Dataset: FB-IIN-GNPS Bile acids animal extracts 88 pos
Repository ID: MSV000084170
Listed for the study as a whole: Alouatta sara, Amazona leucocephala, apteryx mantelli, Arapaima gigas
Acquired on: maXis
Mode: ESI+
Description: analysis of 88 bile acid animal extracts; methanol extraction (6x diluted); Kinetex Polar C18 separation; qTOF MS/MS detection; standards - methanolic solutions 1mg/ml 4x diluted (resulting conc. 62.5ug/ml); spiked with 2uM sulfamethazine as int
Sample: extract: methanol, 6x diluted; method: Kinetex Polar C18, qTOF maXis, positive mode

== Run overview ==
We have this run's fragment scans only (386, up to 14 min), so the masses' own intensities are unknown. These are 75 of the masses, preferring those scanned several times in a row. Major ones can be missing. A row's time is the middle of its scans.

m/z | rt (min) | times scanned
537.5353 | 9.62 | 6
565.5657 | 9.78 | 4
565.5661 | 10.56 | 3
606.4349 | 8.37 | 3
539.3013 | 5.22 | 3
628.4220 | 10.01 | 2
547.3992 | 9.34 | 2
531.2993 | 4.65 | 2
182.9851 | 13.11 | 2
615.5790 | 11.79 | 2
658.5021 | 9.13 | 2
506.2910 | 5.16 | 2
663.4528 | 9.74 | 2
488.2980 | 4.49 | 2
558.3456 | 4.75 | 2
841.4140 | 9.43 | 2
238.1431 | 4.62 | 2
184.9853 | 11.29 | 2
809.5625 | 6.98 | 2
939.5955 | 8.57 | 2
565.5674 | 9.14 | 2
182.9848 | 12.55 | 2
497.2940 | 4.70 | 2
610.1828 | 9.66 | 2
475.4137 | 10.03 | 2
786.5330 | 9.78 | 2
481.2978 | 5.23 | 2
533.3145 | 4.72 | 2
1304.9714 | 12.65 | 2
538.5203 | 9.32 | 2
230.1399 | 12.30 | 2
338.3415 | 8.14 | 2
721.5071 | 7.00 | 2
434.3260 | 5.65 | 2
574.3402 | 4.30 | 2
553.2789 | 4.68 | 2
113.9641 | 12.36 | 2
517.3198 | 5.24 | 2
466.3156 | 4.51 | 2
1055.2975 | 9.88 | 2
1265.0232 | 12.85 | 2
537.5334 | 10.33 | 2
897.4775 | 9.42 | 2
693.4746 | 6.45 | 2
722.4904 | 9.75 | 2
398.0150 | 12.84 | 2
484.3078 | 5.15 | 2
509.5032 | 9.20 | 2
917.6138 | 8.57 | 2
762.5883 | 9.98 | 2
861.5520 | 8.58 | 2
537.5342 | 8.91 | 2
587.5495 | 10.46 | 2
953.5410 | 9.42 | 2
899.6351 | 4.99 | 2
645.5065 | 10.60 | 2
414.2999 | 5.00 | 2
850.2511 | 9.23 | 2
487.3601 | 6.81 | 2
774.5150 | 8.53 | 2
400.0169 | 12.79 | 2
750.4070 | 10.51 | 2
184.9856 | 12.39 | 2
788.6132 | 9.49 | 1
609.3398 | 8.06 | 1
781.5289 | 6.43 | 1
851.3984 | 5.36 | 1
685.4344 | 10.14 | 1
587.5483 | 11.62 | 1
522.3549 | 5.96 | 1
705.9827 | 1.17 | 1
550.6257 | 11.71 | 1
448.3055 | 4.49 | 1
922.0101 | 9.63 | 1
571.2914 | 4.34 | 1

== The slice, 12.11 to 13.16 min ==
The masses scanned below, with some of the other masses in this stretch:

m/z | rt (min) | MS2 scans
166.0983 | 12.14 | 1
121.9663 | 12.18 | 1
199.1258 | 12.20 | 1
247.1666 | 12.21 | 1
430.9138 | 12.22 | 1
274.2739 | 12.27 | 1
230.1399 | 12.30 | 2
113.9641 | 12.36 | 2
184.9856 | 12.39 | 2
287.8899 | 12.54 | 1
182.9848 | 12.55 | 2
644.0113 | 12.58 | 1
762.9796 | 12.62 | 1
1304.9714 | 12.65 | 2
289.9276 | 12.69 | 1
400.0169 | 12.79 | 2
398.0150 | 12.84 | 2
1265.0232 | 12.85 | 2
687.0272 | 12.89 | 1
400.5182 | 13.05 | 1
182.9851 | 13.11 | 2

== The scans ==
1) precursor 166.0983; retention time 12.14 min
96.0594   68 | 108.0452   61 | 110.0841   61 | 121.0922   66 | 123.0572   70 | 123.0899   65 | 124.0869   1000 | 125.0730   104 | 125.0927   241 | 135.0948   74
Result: Neutral losses: C2H2O to 124.0869. Fragments with one fitting formula: 124.0869 C6H10N3+. No confident formula. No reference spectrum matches.

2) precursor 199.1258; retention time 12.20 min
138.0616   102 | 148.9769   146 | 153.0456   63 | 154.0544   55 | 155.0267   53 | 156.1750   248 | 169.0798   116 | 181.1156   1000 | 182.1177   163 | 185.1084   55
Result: Neutral losses: H2O to 181.1156. No confident formula. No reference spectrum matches.

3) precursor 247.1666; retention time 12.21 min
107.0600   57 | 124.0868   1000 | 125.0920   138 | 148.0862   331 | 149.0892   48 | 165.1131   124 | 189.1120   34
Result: Assigned ions: 148.0862 C8H10N3+, 124.0868 C6H10N3+. Tentative composition C12H19N6+.

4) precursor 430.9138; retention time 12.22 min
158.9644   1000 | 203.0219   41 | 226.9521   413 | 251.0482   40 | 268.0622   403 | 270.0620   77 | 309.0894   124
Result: Likely salt cluster ion.

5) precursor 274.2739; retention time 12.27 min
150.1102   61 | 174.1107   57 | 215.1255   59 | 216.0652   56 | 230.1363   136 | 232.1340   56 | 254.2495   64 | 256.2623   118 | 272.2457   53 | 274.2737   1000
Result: Neutral losses: H2O to 256.2623. C16H36NO2+; most likely C16H35NO2 as [M+H]+. No structure assigned.

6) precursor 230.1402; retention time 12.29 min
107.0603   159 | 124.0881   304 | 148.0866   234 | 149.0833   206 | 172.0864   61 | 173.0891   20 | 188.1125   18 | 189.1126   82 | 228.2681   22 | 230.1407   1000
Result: Tentative composition C12H16N5+. A better scan would help confirm this.

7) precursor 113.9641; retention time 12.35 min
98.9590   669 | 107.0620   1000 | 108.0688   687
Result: Likely inorganic or metal-containing ion. A better scan would help confirm this.

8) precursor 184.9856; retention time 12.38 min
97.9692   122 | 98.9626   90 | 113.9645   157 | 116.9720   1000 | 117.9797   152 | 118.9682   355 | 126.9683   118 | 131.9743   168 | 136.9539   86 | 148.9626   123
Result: Likely inorganic or metal-containing ion.

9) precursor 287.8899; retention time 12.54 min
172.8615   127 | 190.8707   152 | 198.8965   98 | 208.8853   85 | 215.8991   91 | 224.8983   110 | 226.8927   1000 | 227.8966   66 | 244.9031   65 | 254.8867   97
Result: Likely inorganic or metal-containing ion.

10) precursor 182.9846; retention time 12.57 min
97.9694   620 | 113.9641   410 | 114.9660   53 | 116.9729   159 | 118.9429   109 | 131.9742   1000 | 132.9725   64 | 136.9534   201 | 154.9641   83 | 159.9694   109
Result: Likely inorganic or metal-containing ion.

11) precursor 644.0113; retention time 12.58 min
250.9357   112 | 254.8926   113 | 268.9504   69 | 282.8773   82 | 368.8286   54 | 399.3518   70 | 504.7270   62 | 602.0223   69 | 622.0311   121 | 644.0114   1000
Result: Likely inorganic or metal-containing ion.

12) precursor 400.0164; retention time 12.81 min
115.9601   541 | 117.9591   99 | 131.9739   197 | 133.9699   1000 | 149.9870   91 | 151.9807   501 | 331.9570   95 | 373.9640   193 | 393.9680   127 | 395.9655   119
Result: Likely inorganic or metal-containing ion.

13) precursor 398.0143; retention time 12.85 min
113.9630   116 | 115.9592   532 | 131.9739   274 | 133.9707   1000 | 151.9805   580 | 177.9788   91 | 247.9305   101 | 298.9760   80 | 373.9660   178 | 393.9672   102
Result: Likely inorganic or metal-containing ion.

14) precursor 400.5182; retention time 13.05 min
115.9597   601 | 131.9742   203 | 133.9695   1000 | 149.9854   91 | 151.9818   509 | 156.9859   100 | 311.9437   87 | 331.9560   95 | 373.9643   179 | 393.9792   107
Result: Likely inorganic or metal-containing ion.

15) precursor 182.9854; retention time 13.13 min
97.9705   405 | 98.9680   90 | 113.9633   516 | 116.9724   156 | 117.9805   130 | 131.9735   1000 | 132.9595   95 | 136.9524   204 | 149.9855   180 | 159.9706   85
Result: Likely inorganic or metal-containing ion.

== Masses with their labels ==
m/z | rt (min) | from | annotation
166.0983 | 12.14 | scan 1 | unknown
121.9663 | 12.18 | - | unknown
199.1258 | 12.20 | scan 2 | unknown
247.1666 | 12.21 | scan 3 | tentatively C12H19N6+
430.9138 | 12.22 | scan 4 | probably a salt cluster ion
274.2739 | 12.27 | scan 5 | probably C16H35NO2 [M+H]+
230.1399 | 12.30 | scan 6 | tentatively C12H16N5+
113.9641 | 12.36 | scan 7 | probably an inorganic or metal-containing ion
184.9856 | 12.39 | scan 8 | probably an inorganic or metal-containing ion
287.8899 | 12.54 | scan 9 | probably an inorganic or metal-containing ion
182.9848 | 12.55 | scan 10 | probably an inorganic or metal-containing ion
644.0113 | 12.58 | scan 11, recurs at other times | probably an inorganic or metal-containing ion (perhaps background, or a peak's tail)
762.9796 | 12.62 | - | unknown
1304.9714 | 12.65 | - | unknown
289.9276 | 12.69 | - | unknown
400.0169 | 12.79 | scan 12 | probably an inorganic or metal-containing ion
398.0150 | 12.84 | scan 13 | probably an inorganic or metal-containing ion
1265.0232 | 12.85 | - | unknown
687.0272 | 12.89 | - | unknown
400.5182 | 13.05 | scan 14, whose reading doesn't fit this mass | unknown
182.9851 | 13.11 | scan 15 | probably an inorganic or metal-containing ion